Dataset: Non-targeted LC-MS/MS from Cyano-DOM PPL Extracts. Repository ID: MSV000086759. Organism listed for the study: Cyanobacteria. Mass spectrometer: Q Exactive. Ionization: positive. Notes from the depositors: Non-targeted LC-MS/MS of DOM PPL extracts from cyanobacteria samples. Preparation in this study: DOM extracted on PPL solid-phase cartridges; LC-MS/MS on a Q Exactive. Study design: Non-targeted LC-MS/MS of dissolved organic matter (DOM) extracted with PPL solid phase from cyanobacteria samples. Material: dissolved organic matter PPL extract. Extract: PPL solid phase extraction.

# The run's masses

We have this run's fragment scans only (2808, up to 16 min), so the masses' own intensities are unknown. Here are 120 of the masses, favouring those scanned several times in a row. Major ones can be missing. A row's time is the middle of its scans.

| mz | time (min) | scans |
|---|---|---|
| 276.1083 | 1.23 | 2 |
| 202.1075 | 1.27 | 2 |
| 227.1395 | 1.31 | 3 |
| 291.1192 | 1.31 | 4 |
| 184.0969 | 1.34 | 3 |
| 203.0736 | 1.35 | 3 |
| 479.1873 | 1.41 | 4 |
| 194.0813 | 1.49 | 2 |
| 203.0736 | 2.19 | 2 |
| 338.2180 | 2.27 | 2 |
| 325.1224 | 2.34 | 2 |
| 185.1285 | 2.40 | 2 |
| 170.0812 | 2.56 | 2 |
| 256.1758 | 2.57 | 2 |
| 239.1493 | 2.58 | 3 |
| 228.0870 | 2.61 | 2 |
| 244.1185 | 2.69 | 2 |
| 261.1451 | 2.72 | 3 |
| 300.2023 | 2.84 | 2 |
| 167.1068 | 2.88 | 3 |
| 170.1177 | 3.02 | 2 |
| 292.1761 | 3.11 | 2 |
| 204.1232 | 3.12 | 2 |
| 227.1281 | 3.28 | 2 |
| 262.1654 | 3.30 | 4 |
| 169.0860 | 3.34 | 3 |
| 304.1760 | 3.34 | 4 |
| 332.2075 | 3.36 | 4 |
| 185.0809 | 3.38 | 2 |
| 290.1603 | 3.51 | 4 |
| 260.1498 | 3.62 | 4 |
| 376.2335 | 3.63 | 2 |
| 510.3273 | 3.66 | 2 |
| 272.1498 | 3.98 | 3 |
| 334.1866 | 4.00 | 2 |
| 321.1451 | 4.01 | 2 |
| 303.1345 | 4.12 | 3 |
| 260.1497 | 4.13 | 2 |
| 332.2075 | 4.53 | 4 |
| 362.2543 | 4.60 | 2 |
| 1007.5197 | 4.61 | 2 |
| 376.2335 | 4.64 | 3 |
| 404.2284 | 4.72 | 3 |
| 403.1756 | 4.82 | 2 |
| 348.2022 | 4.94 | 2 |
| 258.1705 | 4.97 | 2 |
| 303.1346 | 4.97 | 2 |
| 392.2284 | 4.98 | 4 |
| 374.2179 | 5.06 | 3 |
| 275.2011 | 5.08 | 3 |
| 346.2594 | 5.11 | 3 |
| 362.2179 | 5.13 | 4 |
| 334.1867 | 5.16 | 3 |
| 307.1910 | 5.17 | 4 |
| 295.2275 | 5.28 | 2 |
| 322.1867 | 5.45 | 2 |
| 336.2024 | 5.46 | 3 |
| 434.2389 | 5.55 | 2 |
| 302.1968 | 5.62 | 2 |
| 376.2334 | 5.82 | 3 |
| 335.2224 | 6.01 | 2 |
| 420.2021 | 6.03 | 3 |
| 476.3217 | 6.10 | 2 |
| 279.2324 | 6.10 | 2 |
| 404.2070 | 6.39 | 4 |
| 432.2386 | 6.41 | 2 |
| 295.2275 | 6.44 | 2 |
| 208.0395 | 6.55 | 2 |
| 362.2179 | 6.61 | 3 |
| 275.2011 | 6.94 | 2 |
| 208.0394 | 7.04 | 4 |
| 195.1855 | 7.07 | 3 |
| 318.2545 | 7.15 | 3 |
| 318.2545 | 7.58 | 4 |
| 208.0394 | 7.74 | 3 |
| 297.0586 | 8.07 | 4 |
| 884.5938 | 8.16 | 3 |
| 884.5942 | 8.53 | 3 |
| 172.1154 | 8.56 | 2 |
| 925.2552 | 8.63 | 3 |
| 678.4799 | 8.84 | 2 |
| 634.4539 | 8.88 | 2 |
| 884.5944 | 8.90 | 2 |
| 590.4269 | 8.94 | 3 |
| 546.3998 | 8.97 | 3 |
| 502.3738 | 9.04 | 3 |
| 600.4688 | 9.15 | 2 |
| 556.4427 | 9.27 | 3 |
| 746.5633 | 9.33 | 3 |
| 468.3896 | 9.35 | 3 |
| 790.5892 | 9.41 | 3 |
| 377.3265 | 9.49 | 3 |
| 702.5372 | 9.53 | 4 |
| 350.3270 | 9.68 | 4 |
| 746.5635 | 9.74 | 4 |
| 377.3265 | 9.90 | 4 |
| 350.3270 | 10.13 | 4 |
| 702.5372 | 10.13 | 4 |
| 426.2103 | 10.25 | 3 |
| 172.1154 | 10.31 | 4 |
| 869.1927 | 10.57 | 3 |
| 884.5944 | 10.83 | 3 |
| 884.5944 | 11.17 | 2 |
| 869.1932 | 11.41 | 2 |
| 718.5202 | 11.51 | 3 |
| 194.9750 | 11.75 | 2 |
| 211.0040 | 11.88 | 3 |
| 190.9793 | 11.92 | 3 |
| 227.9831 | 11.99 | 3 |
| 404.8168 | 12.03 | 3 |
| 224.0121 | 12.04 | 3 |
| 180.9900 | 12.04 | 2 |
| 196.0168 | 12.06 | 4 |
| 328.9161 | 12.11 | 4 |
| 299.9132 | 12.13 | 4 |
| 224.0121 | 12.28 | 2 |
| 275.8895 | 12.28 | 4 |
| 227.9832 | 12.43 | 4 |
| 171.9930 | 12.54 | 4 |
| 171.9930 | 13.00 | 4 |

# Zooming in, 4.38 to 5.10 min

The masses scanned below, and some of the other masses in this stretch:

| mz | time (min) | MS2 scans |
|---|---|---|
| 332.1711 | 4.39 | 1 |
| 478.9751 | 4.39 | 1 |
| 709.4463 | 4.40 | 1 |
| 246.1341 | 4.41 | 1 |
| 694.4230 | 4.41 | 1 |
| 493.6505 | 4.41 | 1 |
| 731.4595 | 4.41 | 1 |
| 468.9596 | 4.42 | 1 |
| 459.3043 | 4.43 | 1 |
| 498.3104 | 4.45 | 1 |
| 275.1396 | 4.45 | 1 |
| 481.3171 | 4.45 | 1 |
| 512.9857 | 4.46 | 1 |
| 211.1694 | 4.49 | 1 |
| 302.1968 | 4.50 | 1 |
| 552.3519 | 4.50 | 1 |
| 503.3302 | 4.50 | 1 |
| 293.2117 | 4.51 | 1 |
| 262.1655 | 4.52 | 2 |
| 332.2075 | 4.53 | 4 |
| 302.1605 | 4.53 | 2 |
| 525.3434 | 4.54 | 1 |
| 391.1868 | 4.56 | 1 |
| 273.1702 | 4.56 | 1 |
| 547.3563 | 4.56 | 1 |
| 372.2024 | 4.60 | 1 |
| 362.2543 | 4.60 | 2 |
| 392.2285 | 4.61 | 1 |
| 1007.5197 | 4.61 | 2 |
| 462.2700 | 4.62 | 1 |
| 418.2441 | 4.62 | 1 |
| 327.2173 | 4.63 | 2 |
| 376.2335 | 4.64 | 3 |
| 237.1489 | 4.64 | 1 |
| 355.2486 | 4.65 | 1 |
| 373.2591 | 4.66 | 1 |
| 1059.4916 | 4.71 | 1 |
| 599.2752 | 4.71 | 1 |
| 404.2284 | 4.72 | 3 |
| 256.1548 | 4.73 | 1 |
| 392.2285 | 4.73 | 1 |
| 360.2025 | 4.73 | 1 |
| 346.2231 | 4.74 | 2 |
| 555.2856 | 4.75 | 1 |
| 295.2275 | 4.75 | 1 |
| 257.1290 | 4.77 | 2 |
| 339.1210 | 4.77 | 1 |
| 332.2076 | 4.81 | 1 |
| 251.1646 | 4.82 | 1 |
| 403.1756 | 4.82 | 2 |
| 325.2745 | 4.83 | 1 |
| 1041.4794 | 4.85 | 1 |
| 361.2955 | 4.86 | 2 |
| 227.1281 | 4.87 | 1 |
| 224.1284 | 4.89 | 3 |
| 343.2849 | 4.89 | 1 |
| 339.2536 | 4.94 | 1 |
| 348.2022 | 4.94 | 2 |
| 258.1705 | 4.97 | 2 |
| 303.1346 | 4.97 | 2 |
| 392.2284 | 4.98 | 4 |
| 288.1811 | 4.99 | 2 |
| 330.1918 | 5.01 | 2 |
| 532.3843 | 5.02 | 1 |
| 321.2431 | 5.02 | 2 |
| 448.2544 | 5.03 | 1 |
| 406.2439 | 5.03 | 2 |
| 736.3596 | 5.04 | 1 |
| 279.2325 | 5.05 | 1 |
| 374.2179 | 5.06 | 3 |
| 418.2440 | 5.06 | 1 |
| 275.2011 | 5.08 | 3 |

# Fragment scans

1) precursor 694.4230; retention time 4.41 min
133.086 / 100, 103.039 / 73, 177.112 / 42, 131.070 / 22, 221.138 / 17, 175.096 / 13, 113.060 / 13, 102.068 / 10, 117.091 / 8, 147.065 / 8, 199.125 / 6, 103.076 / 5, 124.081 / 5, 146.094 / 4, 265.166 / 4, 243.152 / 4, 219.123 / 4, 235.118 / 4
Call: Likely formula C30H60O16 ([M+NH4]+, ion C30H64NO16+). Estimated probability 0.93.
Fragment ions:
- m/z 221.138 C10H21O5+
- m/z 177.112 C8H17O4+
- m/z 175.096 C8H15O4+
- m/z 147.065 C6H11O4+
- m/z 133.086 C6H13O3+
- m/z 131.070 C6H11O3+
- m/z 117.091 C6H13O2+
- m/z 113.060 C6H9O2+
- m/z 103.076 C5H11O2+
- m/z 103.039 C4H7O3+

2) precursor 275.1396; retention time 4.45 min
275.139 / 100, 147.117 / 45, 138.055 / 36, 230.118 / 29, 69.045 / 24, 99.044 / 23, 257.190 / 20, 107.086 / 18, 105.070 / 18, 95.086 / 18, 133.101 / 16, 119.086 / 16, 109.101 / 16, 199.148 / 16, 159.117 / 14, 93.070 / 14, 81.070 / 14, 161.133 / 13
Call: Likely formula C15H18N2O3 ([M+H]+, ion C15H19N2O3+). Estimated probability 0.80.
Fragment ions:
- m/z 275.139 C15H19N2O3+ precursor
- m/z 230.118 C14H16NO2+ (loss of CH3NO)
- m/z 161.133 C12H17+ (loss of C3H2N2O3)
- m/z 159.117 C12H15+ (loss of C3H4N2O3)
- m/z 147.117 C11H15+ (loss of C4H4N2O3)
- m/z 138.055 C7H8NO2+ (loss of C8H11NO)
- m/z 133.101 C10H13+ (loss of C5H6N2O3)
- m/z 119.086 C9H11+ (loss of C6H8N2O3)
- m/z 109.101 C8H13+ (loss of C7H6N2O3)
- m/z 107.086 C8H11+ (loss of C7H8N2O3)
- m/z 105.070 C8H9+ (loss of C7H10N2O3)
- m/z 99.044 C5H7O2+ (loss of C10H12N2O)
- m/z 95.086 C7H11+ (loss of C8H8N2O3)
- m/z 93.070 C7H9+ (loss of C8H10N2O3)
- m/z 81.070 C6H9+ (loss of C9H10N2O3)
- m/z 69.045 C3H5N2+

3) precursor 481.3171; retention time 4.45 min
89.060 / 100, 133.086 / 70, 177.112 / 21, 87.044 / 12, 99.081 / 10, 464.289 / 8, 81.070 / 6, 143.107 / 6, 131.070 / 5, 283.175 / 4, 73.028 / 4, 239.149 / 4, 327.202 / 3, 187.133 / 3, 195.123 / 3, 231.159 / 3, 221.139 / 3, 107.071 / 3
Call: Level 4: C27H45O7+.
Fragment ions:
- m/z 283.175 C12H27O7+ (loss of C15H18)
- m/z 143.107 C8H15O2+
- m/z 131.070 C6H11O3+
- m/z 99.081 C6H11O+
- m/z 87.044 C4H7O2+
- m/z 81.070 C6H9+

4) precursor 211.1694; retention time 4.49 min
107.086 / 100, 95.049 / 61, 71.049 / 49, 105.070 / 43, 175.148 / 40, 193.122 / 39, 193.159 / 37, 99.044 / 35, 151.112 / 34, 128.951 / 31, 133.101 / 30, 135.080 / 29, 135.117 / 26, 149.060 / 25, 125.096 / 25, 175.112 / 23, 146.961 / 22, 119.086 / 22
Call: Likely formula C13H22O2 ([M+H]+, ion C13H23O2+). Estimated probability 0.89.
Possible structures for C13H22O2 [M+H]+ (probability):
- CC(=O)CCC=C(C)CCC(=O)C(C)C (in silico) 9%
- C=C1CCC(O)C(C)(C)C1CCC(C)=O 7%
- 4-(4-hydroxy-2,6,6-trimethylcyclohexen-1-yl)butan-2-one, CC(=O)CCC1=C(C)CC(O)CC1(C)C 4%
- other 80%
Fragment ions:
- m/z 193.159 C13H21O+ (loss of H2O)
- m/z 175.148 C13H19+ (loss of 2 H2O)
- m/z 151.112 C10H15O+ (loss of C3H8O)
- m/z 135.117 C10H15+ (loss of C3H8O2)
- m/z 133.101 C10H13+
- m/z 125.096 C8H13O+ (loss of C5H10O)
- m/z 107.086 C8H11+ (loss of C5H12O2)
- m/z 105.070 C8H9+
- m/z 99.044 C5H7O2+ (loss of C8H16)
- m/z 95.049 C6H7O+ (loss of C7H16O)
- m/z 71.049 C4H7O+ (loss of C9H16O)

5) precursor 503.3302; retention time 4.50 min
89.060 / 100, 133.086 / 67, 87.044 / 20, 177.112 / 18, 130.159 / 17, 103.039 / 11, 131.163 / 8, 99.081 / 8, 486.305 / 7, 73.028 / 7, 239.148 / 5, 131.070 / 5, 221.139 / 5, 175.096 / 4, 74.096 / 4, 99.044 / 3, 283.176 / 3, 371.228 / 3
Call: By mass alone: 133.086 C6H13O3+, 131.070 C6H11O3+, 130.159 C8H20N+, 103.039 C4H7O3+, 99.081 C6H11O+, 89.060 C4H9O2+, 87.044 C4H7O2+, 73.028 C3H5O2+.

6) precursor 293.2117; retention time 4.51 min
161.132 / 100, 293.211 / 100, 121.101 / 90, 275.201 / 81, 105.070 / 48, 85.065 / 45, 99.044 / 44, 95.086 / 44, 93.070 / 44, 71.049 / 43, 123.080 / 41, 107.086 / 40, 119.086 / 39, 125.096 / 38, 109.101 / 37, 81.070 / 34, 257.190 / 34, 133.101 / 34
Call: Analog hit: 5-hydroxyculmorin | CC1(C)C(O)CCC2(C)C3C(O)CC2(C)C(O)C31 | [M+H-H2O]+ | delta +56.0262 | +C3H4O. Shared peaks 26, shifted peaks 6. That gives C18H29O3+. Treat the relationship as a lead only.
Fragment ions:
- m/z 293.211 C18H29O3+ precursor
- m/z 275.201 C18H27O2+ (loss of H2O)
- m/z 257.190 C18H25O+ (loss of 2 H2O)
- m/z 161.132 C12H17+ (loss of C6H12O3)
- m/z 133.101 C10H13+ (loss of C8H16O3)
- m/z 125.096 C8H13O+ (loss of C10H16O2)
- m/z 123.080 C8H11O+ (loss of C10H18O2)
- m/z 121.101 C9H13+ (loss of C9H16O3)
- m/z 119.086 C9H11+ (loss of C9H18O3)
- m/z 109.101 C8H13+ (loss of C10H16O3)
- m/z 107.086 C8H11+ (loss of C10H18O3)
- m/z 105.070 C8H9+ (loss of C10H20O3)
- m/z 95.086 C7H11+ (loss of C11H18O3)
- m/z 93.070 C7H9+
- m/z 85.065 C5H9O+
- m/z 81.070 C6H9+

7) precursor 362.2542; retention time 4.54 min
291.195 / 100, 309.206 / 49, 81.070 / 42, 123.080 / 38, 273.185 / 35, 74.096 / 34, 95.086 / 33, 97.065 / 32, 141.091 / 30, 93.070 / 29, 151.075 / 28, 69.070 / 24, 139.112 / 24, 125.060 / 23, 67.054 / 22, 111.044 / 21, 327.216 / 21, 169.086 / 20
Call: The ion is C18H36NO6+. Estimated probability 1.00.
Fragment ions:
- m/z 327.216 C18H31O5+ (loss of H2O + NH3)
- m/z 309.206 C18H29O4+ (loss of 2 H2O + NH3)
- m/z 291.195 C18H27O3+
- m/z 273.185 C18H25O2+
- m/z 169.086 C9H13O3+
- m/z 151.075 C9H11O2+
- m/z 141.091 C8H13O2+
- m/z 139.112 C9H15O+
- m/z 125.060 C7H9O2+
- m/z 123.080 C8H11O+
- m/z 111.044 C6H7O2+
- m/z 97.065 C6H9O+
- m/z 95.086 C7H11+
- m/z 93.070 C7H9+
- m/z 81.070 C6H9+
- m/z 69.070 C5H9+
- m/z 67.054 C5H7+

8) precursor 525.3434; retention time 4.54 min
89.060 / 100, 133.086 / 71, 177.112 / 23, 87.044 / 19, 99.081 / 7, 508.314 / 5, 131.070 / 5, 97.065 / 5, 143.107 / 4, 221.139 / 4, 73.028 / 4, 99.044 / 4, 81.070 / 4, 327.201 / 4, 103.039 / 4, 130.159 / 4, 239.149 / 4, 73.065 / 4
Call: Formula only (level 4): ion C29H49O8+; adduct uncertain.
Fragment ions:
- m/z 143.107 C8H15O2+
- m/z 131.070 C6H11O3+
- m/z 99.081 C6H11O+
- m/z 99.044 C5H7O2+
- m/z 97.065 C6H9O+
- m/z 87.044 C4H7O2+
- m/z 73.028 C3H5O2+

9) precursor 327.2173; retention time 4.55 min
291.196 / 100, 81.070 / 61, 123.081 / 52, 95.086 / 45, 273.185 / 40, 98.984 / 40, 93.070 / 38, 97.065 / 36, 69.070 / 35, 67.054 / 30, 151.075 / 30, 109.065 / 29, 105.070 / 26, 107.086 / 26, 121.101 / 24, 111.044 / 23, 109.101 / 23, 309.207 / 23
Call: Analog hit: FA 18:2;O3 | [M+H-H2O]+ | delta +15.9949 | +O. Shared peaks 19, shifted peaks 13. Ion formula C18H31O5+. The link is tentative.
Fragment ions:
- m/z 309.207 C18H29O4+ (loss of H2O)
- m/z 291.196 C18H27O3+ (loss of 2 H2O)
- m/z 273.185 C18H25O2+ (loss of 3 H2O)
- m/z 151.075 C9H11O2+ (loss of C9H20O3)
- m/z 123.081 C8H11O+
- m/z 121.101 C9H13+
- m/z 111.044 C6H7O2+
- m/z 109.101 C8H13+
- m/z 109.065 C7H9O+
- m/z 107.086 C8H11+
- m/z 105.070 C8H9+
- m/z 97.065 C6H9O+
- m/z 95.086 C7H11+
- m/z 93.070 C7H9+
- m/z 81.070 C6H9+
- m/z 69.070 C5H9+
- m/z 67.054 C5H7+

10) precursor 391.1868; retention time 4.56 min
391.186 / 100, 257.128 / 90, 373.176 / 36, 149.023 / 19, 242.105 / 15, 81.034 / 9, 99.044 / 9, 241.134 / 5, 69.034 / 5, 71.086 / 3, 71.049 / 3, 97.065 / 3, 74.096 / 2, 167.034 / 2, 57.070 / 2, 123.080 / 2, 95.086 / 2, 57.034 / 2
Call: Likely formula C20H26N2O6 ([M+H]+, ion C20H27N2O6+). Estimated probability 0.76.
Fragment ions:
- m/z 391.186 C20H27N2O6+ precursor
- m/z 373.176 C20H25N2O5+ (loss of H2O)
- m/z 257.128 C15H17N2O2+ (loss of C5H10O4)
- m/z 242.105 C14H14N2O2+•
- m/z 241.134 C15H17N2O+ (loss of C5H10O5)
- m/z 149.023 C8H5O3+
- m/z 99.044 C5H7O2+
- m/z 81.034 C5H5O+
- m/z 69.034 C4H5O+

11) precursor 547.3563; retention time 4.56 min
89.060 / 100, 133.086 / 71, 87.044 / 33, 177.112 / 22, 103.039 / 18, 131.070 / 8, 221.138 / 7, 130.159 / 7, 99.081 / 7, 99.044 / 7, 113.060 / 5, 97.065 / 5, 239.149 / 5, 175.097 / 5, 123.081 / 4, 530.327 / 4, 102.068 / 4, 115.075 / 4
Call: By mass alone: 133.086 C6H13O3+, 131.070 C6H11O3+, 130.159 C8H20N+, 113.060 C6H9O2+, 103.039 C4H7O3+, 99.081 C6H11O+, 99.044 C5H7O2+, 89.060 C4H9O2+, 87.044 C4H7O2+.

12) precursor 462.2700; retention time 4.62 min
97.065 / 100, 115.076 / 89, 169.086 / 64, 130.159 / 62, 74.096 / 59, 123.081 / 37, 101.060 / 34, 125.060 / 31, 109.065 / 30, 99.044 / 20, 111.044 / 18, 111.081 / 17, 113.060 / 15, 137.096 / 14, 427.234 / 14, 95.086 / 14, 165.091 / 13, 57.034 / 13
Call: Tentative formulas, best first: C22H40NO9+, score 0.74; C26H40NO4S+, score 0.13. Assuming C22H40NO9+: assigned ions: 427.234 C22H35O8+, 169.086 C9H13O3+, 165.091 C10H13O2+, 137.096 C9H13O+, 125.060 C7H9O2+, 123.081 C8H11O+, 115.076 C6H11O2+, 113.060 C6H9O2+, 111.081 C7H11O+, 111.044 C6H7O2+, 109.065 C7H9O+, 101.060 C5H9O2+, 99.044 C5H7O2+, 97.065 C6H9O+, 95.086 C7H11+, 57.034 C3H5O+.

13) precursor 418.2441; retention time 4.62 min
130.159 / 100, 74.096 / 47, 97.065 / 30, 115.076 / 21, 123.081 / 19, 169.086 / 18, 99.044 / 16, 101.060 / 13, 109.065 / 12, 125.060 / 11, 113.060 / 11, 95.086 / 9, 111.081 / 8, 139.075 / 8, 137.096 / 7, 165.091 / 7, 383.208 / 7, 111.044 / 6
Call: Tentative composition C20H36NO8+. Estimated probability 0.80.
Fragment ions:
- m/z 383.208 C20H31O7+ (loss of H2O + NH3)
- m/z 169.086 C9H13O3+
- m/z 165.091 C10H13O2+
- m/z 139.075 C8H11O2+
- m/z 137.096 C9H13O+
- m/z 125.060 C7H9O2+
- m/z 123.081 C8H11O+
- m/z 115.076 C6H11O2+
- m/z 113.060 C6H9O2+
- m/z 111.081 C7H11O+
- m/z 111.044 C6H7O2+
- m/z 109.065 C7H9O+
- m/z 101.060 C5H9O2+
- m/z 99.044 C5H7O2+
- m/z 97.065 C6H9O+
- m/z 95.086 C7H11+

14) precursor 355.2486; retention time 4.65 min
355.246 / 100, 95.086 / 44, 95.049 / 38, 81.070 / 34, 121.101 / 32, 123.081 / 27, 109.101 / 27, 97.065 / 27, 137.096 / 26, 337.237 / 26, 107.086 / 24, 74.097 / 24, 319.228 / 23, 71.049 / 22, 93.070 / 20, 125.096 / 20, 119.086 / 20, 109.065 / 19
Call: Mass differences fit H2O to 337.237, 2 H2O to 319.228. By mass alone: 137.096 C9H13O+, 125.096 C8H13O+, 123.081 C8H11O+, 121.101 C9H13+, 119.086 C9H11+, 109.101 C8H13+, 109.065 C7H9O+, 107.086 C8H11+, 97.065 C6H9O+, 95.086 C7H11+, 95.049 C6H7O+, 93.070 C7H9+, 81.070 C6H9+, 74.097 C4H12N+, 71.049 C4H7O+.

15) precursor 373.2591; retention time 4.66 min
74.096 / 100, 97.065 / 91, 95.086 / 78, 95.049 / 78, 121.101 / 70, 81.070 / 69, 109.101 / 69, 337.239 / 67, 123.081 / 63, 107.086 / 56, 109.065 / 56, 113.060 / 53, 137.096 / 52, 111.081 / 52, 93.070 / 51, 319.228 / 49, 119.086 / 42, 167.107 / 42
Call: Likely formula C20H36O6 ([M+H]+, ion C20H37O6+). Estimated probability 0.83.
Fragment ions:
- m/z 337.239 C20H33O4+ (loss of 2 H2O)
- m/z 319.228 C20H31O3+ (loss of 3 H2O)
- m/z 167.107 C10H15O2+
- m/z 137.096 C9H13O+
- m/z 123.081 C8H11O+
- m/z 121.101 C9H13+
- m/z 119.086 C9H11+
- m/z 113.060 C6H9O2+
- m/z 111.081 C7H11O+
- m/z 109.101 C8H13+
- m/z 109.065 C7H9O+
- m/z 107.086 C8H11+
- m/z 97.065 C6H9O+
- m/z 95.086 C7H11+
- m/z 95.049 C6H7O+
- m/z 93.070 C7H9+
- m/z 81.070 C6H9+

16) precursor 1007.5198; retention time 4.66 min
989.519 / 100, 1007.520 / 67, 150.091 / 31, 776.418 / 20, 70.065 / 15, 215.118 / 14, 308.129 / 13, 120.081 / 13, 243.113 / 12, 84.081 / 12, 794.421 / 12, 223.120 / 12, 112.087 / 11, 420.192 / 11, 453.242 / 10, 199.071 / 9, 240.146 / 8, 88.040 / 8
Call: Tentative composition C49H71N10O13+. Estimated probability 0.82.
Fragment ions:
- m/z 1007.520 C49H71N10O13+ precursor
- m/z 308.129 C19H18NO3+
- m/z 243.113 C14H15N2O2+
- m/z 240.146 C10H18N5O2+
- m/z 215.118 C13H15N2O+
- m/z 199.071 C8H11N2O4+
- m/z 150.091 C9H12NO+
- m/z 120.081 C8H10N+
- m/z 112.087 C5H10N3+
- m/z 88.040 C3H6NO2+
- m/z 84.081 C5H10N+
- m/z 70.065 C4H8N+

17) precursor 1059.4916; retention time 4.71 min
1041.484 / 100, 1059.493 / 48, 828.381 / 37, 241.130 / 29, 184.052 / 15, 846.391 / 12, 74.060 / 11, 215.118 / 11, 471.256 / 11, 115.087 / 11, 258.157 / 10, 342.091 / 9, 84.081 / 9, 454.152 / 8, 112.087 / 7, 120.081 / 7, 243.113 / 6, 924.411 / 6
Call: Tentative composition C49H72ClN10O14+. Another ion of the same compound would help confirm this. Estimated probability 0.67.
Fragment ions:
- m/z 1059.493 C49H72ClN10O14+ precursor
- m/z 1041.484 C49H70ClN10O13+ (loss of H2O)
- m/z 258.157 C10H20N5O3+
- m/z 241.130 C10H17N4O3+
- m/z 215.118 C13H15N2O+
- m/z 184.052 C9H11ClNO+
- m/z 120.081 C8H10N+
- m/z 115.087 C5H11N2O+
- m/z 112.087 C5H10N3+
- m/z 84.081 C5H10N+
- m/z 74.060 C3H8NO+

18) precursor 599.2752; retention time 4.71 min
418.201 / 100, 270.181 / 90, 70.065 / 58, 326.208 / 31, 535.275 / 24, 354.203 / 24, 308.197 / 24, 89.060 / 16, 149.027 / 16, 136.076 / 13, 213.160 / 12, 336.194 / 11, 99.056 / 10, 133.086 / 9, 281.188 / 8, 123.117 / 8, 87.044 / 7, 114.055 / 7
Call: Likely formula C27H42N4O9S ([M+H]+, ion C27H43N4O9S+). Estimated probability 0.99. Class: Carboxylic acids and derivatives.
Fragment ions:
- m/z 535.275 C26H39N4O8+ (loss of CH4OS)
- m/z 354.203 C17H28N3O5+
- m/z 336.194 C19H28O5+•
- m/z 326.208 C16H28N3O4+
- m/z 308.197 C16H26N3O3+
- m/z 270.181 C13H24N3O3+
- m/z 213.160 C11H21N2O2+
- m/z 149.027 C5H9O3S+
- m/z 136.076 C8H10NO+
- m/z 133.086 C6H13O3+
- m/z 123.117 C9H15+
- m/z 114.055 C5H8NO2+
- m/z 99.056 C4H7N2O+
- m/z 89.060 C4H9O2+
- m/z 87.044 C4H7O2+
- m/z 70.065 C4H8N+

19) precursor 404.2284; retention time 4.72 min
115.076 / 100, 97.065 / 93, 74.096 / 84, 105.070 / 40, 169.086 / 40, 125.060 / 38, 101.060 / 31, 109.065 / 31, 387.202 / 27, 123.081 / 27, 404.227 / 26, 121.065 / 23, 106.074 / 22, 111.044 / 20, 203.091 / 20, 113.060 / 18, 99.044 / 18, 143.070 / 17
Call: Tentative composition C19H34NO8+. Estimated probability 0.76.
Fragment ions:
- m/z 404.227 C19H34NO8+ precursor
- m/z 387.202 C19H31O8+ (loss of NH3)
- m/z 203.091 C9H15O5+
- m/z 169.086 C9H13O3+
- m/z 143.070 C7H11O3+
- m/z 125.060 C7H9O2+
- m/z 123.081 C8H11O+
- m/z 121.065 C8H9O+
- m/z 115.076 C6H11O2+
- m/z 113.060 C6H9O2+
- m/z 111.044 C6H7O2+
- m/z 109.065 C7H9O+
- m/z 105.070 C8H9+
- m/z 101.060 C5H9O2+
- m/z 99.044 C5H7O2+
- m/z 97.065 C6H9O+

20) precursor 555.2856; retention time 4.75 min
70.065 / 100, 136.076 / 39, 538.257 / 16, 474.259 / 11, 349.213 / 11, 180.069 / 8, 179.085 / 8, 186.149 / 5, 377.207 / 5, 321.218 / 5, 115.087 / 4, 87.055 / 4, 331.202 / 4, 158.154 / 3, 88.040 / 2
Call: Tentative composition C26H43N4O7S+. Estimated probability 0.90.
Fragment ions:
- m/z 538.257 C26H40N3O7S+ (loss of NH3)
- m/z 474.259 C25H36N3O6+
- m/z 377.207 C20H29N2O5+ (loss of C6H14N2O2S)
- m/z 349.213 C19H29N2O4+
- m/z 321.218 C18H29N2O3+
- m/z 186.149 C10H20NO2+
- m/z 180.069 C6H14NO3S+
- m/z 136.076 C8H10NO+
- m/z 115.087 C5H11N2O+
- m/z 87.055 C3H7N2O+
- m/z 70.065 C4H8N+

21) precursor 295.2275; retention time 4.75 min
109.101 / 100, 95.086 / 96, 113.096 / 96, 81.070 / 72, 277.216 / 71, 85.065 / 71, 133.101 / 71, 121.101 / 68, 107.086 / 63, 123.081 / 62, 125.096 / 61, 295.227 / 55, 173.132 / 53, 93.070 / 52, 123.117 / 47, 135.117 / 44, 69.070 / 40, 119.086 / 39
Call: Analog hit: 1-methyl-4-(6-methylhept-5-en-2-yl)-2,3-dioxabicyclo[2.2.2]oct-5-ene | CC(C)=CCCC(C)C12C=CC(C)(CC1)OO2 | [M+H]+ | delta +58.0419 | +C3H6O. 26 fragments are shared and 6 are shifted. Likely C18H30O3, observed as [M+H]+. The scaffold is a hypothesis.
Fragment ions:
- m/z 295.227 C18H31O3+ precursor
- m/z 277.216 C18H29O2+ (loss of H2O)
- m/z 135.117 C10H15+ (loss of C8H16O3)
- m/z 133.101 C10H13+ (loss of C8H18O3)
- m/z 125.096 C8H13O+ (loss of C10H18O2)
- m/z 123.117 C9H15+ (loss of C9H16O3)
- m/z 123.081 C8H11O+ (loss of C10H20O2)
- m/z 121.101 C9H13+ (loss of C9H18O3)
- m/z 119.086 C9H11+ (loss of C9H20O3)
- m/z 113.096 C7H13O+ (loss of C11H18O2)
- m/z 109.101 C8H13+ (loss of C10H18O3)
- m/z 107.086 C8H11+ (loss of C10H20O3)
- m/z 95.086 C7H11+
- m/z 93.070 C7H9+
- m/z 85.065 C5H9O+
- m/z 81.070 C6H9+
- m/z 69.070 C5H9+

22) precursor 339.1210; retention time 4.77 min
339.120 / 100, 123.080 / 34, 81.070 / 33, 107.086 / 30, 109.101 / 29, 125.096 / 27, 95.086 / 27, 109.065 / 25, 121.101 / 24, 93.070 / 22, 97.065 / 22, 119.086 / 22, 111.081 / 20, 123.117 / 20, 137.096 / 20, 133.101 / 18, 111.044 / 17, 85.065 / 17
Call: Likely formula C15H24O6 ([M+K]+, ion C15H24KO6+). Estimated probability 0.79.
Fragment ions:
- m/z 339.120 C15H24KO6+ precursor
- m/z 137.096 C9H13O+
- m/z 133.101 C10H13+
- m/z 125.096 C8H13O+
- m/z 123.117 C9H15+
- m/z 123.080 C8H11O+
- m/z 121.101 C9H13+
- m/z 119.086 C9H11+
- m/z 111.081 C7H11O+
- m/z 111.044 C6H7O2+
- m/z 109.101 C8H13+
- m/z 109.065 C7H9O+
- m/z 107.086 C8H11+
- m/z 97.065 C6H9O+
- m/z 95.086 C7H11+
- m/z 93.070 C7H9+
- m/z 85.065 C5H9O+
- m/z 81.070 C6H9+

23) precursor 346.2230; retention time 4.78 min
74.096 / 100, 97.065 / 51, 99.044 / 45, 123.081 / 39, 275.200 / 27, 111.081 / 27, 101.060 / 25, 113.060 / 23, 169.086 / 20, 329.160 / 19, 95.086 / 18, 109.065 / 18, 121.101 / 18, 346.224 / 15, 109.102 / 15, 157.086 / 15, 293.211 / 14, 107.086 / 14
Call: Tentative composition C17H32NO6+. This scan alone may not settle the call. Estimated probability 0.78.
Fragment ions:
- m/z 346.224 C17H32NO6+ precursor
- m/z 169.086 C9H13O3+ (loss of C8H19NO3)
- m/z 157.086 C8H13O3+ (loss of C9H19NO3)
- m/z 123.081 C8H11O+
- m/z 121.101 C9H13+
- m/z 113.060 C6H9O2+
- m/z 111.081 C7H11O+
- m/z 109.102 C8H13+
- m/z 109.065 C7H9O+
- m/z 107.086 C8H11+
- m/z 101.060 C5H9O2+
- m/z 99.044 C5H7O2+
- m/z 97.065 C6H9O+
- m/z 95.086 C7H11+

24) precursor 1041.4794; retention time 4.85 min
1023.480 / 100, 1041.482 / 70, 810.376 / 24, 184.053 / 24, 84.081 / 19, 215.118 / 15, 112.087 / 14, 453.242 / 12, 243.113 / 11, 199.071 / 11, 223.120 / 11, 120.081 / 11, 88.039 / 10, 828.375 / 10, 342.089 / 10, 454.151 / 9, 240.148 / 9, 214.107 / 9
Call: The ion is C49H70ClN10O13+. Estimated probability 0.91.
Fragment ions:
- m/z 1041.482 C49H70ClN10O13+ precursor
- m/z 240.148 C9H23ClN3O2+
- m/z 223.120 C9H20ClN2O2+
- m/z 215.118 C13H15N2O+
- m/z 184.053 C9H11ClNO+
- m/z 120.081 C8H10N+
- m/z 112.087 C5H10N3+
- m/z 88.039 C3H6NO2+
- m/z 84.081 C5H10N+

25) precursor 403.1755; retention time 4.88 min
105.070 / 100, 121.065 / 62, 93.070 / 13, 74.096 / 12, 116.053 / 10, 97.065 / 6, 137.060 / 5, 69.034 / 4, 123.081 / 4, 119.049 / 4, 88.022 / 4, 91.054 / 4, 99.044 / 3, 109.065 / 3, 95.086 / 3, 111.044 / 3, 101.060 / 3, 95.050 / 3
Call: Likely formula C22H26O7 ([M+H]+, ion C22H27O7+). Estimated probability 0.84.
Fragment ions:
- m/z 137.060 C8H9O2+
- m/z 123.081 C8H11O+
- m/z 121.065 C8H9O+
- m/z 105.070 C8H9+
- m/z 97.065 C6H9O+
- m/z 93.070 C7H9+
- m/z 69.034 C4H5O+

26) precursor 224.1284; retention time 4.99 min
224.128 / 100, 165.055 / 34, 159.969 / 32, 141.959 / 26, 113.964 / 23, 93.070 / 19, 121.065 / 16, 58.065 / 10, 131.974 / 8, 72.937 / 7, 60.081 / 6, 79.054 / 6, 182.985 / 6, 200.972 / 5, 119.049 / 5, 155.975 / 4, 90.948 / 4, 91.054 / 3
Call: The ion is C12H18NO3+. This scan alone may not settle the call.

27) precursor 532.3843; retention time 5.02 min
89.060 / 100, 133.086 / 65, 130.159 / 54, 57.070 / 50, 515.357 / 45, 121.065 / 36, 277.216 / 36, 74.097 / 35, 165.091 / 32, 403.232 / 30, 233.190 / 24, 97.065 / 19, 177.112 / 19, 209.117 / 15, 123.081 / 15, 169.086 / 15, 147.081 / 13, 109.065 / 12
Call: Tentative composition C28H54NO8+. Estimated probability 0.83.
Fragment ions:
- m/z 515.357 C28H51O8+ (loss of NH3)
- m/z 403.232 C20H35O8+ (loss of C8H19N)
- m/z 277.216 C18H29O2+
- m/z 233.190 C16H25O+
- m/z 209.117 C12H17O3+
- m/z 169.086 C9H13O3+
- m/z 165.091 C10H13O2+
- m/z 147.081 C10H11O+
- m/z 123.081 C8H11O+
- m/z 121.065 C8H9O+
- m/z 109.065 C7H9O+
- m/z 97.065 C6H9O+
- m/z 57.070 C4H9+

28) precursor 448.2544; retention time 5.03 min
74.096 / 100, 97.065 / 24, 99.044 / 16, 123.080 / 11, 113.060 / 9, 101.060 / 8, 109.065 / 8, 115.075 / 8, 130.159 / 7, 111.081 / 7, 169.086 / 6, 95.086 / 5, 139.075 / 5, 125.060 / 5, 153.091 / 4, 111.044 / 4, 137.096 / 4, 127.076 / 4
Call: Tentative composition C21H38NO9+. Another ion of the same compound would help confirm this. Estimated probability 0.86.
Fragment ions:
- m/z 169.086 C9H13O3+
- m/z 153.091 C9H13O2+
- m/z 139.075 C8H11O2+
- m/z 130.159 C8H20N+
- m/z 125.060 C7H9O2+
- m/z 123.080 C8H11O+
- m/z 115.075 C6H11O2+
- m/z 113.060 C6H9O2+
- m/z 111.081 C7H11O+
- m/z 109.065 C7H9O+
- m/z 101.060 C5H9O2+
- m/z 99.044 C5H7O2+
- m/z 97.065 C6H9O+
- m/z 95.086 C7H11+
- m/z 74.096 C4H12N+

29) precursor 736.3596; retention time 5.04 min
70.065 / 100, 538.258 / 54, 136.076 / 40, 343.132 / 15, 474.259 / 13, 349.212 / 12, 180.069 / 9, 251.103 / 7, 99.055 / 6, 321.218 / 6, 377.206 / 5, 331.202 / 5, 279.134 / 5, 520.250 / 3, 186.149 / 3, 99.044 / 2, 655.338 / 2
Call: Tentative composition C35H54N5O10S+. Estimated probability 0.65.
Fragment ions:
- m/z 349.212 C19H29N2O4+
- m/z 331.202 C19H27N2O3+
- m/z 321.218 C18H29N2O3+
- m/z 279.134 C14H19N2O4+
- m/z 251.103 C12H15N2O4+
- m/z 180.069 C6H14NO3S+
- m/z 136.076 C8H10NO+
- m/z 99.055 C4H7N2O+
- m/z 70.065 C4H8N+

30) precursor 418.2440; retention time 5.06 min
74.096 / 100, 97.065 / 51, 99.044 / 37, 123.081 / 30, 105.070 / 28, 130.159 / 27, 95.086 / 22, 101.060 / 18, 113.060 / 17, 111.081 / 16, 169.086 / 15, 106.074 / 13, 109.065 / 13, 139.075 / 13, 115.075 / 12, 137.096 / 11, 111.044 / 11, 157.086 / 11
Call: Tentative composition C20H36NO8+. Estimated probability 0.80.
Fragment ions:
- m/z 169.086 C9H13O3+
- m/z 157.086 C8H13O3+
- m/z 139.075 C8H11O2+
- m/z 137.096 C9H13O+
- m/z 123.081 C8H11O+
- m/z 115.075 C6H11O2+
- m/z 113.060 C6H9O2+
- m/z 111.081 C7H11O+
- m/z 111.044 C6H7O2+
- m/z 109.065 C7H9O+
- m/z 105.070 C8H9+
- m/z 101.060 C5H9O2+
- m/z 99.044 C5H7O2+
- m/z 97.065 C6H9O+
- m/z 95.086 C7H11+

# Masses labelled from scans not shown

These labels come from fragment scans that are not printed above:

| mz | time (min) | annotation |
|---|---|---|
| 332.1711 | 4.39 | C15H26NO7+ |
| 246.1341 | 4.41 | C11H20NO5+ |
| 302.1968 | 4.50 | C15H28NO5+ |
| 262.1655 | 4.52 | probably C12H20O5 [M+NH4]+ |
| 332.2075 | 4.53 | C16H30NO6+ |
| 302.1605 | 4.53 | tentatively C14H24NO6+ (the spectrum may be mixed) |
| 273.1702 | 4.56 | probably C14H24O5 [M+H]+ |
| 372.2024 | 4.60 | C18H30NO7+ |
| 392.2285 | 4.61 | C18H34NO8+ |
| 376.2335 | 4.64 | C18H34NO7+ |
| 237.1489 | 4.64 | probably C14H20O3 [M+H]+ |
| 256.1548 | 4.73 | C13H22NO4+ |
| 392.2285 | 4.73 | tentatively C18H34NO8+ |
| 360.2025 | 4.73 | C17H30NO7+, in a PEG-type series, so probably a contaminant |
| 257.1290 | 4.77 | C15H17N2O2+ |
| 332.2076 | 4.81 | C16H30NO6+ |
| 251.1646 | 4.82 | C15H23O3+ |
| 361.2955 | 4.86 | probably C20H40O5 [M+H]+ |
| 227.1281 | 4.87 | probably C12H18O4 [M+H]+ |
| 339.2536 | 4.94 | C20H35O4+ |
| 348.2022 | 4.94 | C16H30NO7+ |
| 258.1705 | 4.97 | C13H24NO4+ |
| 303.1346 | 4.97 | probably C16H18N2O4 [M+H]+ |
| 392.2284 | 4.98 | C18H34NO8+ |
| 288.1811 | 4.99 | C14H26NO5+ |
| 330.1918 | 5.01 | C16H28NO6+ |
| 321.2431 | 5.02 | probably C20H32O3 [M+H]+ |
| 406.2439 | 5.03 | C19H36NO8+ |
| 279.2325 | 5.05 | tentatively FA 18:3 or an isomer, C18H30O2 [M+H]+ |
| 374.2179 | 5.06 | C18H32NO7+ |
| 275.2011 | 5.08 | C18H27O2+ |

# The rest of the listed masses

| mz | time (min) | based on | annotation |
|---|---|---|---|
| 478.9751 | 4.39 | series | probably a PEG-type polymer or detergent, one of a series with steps of C2H4O |
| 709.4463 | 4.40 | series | probably a PEG-type polymer or detergent, one of a series with steps of C2H4O |
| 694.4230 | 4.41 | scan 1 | probably C30H60O16 [M+NH4]+ |
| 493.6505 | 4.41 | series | probably a PEG-type polymer or detergent, one of a series with steps of C2H4O |
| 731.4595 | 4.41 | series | probably a PEG-type polymer or detergent, one of a series with steps of C2H4O |
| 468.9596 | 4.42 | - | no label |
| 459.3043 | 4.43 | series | probably a PEG-type polymer or detergent, one of a series with steps of C2H4O |
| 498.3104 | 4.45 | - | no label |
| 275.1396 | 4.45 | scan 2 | probably C15H18N2O3 [M+H]+ |
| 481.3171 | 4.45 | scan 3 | C27H45O7+, in a PEG-type series, so probably a contaminant |
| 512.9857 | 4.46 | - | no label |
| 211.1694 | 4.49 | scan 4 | probably C13H22O2 [M+H]+ |
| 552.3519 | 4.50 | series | probably a PEG-type polymer or detergent, one of a series with steps of C2H4O |
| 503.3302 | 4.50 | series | probably a PEG-type polymer or detergent, one of a series with steps of C2H4O |
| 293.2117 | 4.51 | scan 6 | C18H29O3+ |
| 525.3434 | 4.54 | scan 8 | C29H49O8+, in a PEG-type series, so probably a contaminant |
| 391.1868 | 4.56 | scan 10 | probably C20H26N2O6 [M+H]+ |
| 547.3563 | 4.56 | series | probably a PEG-type polymer or detergent, one of a series with steps of C2H4O |
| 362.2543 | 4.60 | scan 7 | C18H36NO6+ |
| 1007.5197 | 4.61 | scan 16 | tentatively C49H71N10O13+ |
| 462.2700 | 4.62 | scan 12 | no label |
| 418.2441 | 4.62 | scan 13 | tentatively C20H36NO8+ |
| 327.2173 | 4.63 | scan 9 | C18H31O5+ |
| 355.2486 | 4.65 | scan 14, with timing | probably [M+H-H2O]+ of the molecule that gives 373.2591 (C20H36O6) |
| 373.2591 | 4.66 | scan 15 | probably C20H36O6 [M+H]+ |
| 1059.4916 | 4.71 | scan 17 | tentatively C49H72ClN10O14+ |
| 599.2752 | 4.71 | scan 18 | probably C27H42N4O9S [M+H]+ |
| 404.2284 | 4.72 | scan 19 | tentatively C19H34NO8+, in a PEG-type series, so probably a contaminant |
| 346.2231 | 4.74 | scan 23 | tentatively C17H32NO6+ |
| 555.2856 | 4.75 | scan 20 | tentatively C26H43N4O7S+ |
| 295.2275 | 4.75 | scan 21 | probably C18H30O3 [M+H]+ |
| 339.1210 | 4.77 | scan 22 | probably C15H24O6 [M+K]+ |
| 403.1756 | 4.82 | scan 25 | probably C22H26O7 [M+H]+ |
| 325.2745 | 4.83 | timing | probably [M+H-2H2O]+ of the molecule that gives 361.2955 (C20H40O5) |
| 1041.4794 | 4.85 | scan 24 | C49H70ClN10O13+ |
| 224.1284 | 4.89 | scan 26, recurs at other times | probably C12H18NO3+ (perhaps background, or a peak's tail) |
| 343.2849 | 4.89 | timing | probably [M+H-H2O]+ of the molecule that gives 361.2955 (C20H40O5) |
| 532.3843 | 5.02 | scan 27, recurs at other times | tentatively C28H54NO8+ (perhaps background, or a peak's tail) |
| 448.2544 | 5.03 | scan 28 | tentatively C21H38NO9+, in a PEG-type series, so probably a contaminant |
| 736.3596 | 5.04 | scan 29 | tentatively C35H54N5O10S+ |
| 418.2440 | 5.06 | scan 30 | tentatively C20H36NO8+ |

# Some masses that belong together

- At 4.66 min, 2 masses probably come from one molecule, C20H36O6: 373.2591 [M+H]+ and 355.2486 [M+H-H2O]+.
- At 4.86 min, 3 masses probably come from one molecule, C20H40O5: 361.2955 [M+H]+, 343.2849 [M+H-H2O]+ and 325.2745 [M+H-2H2O]+.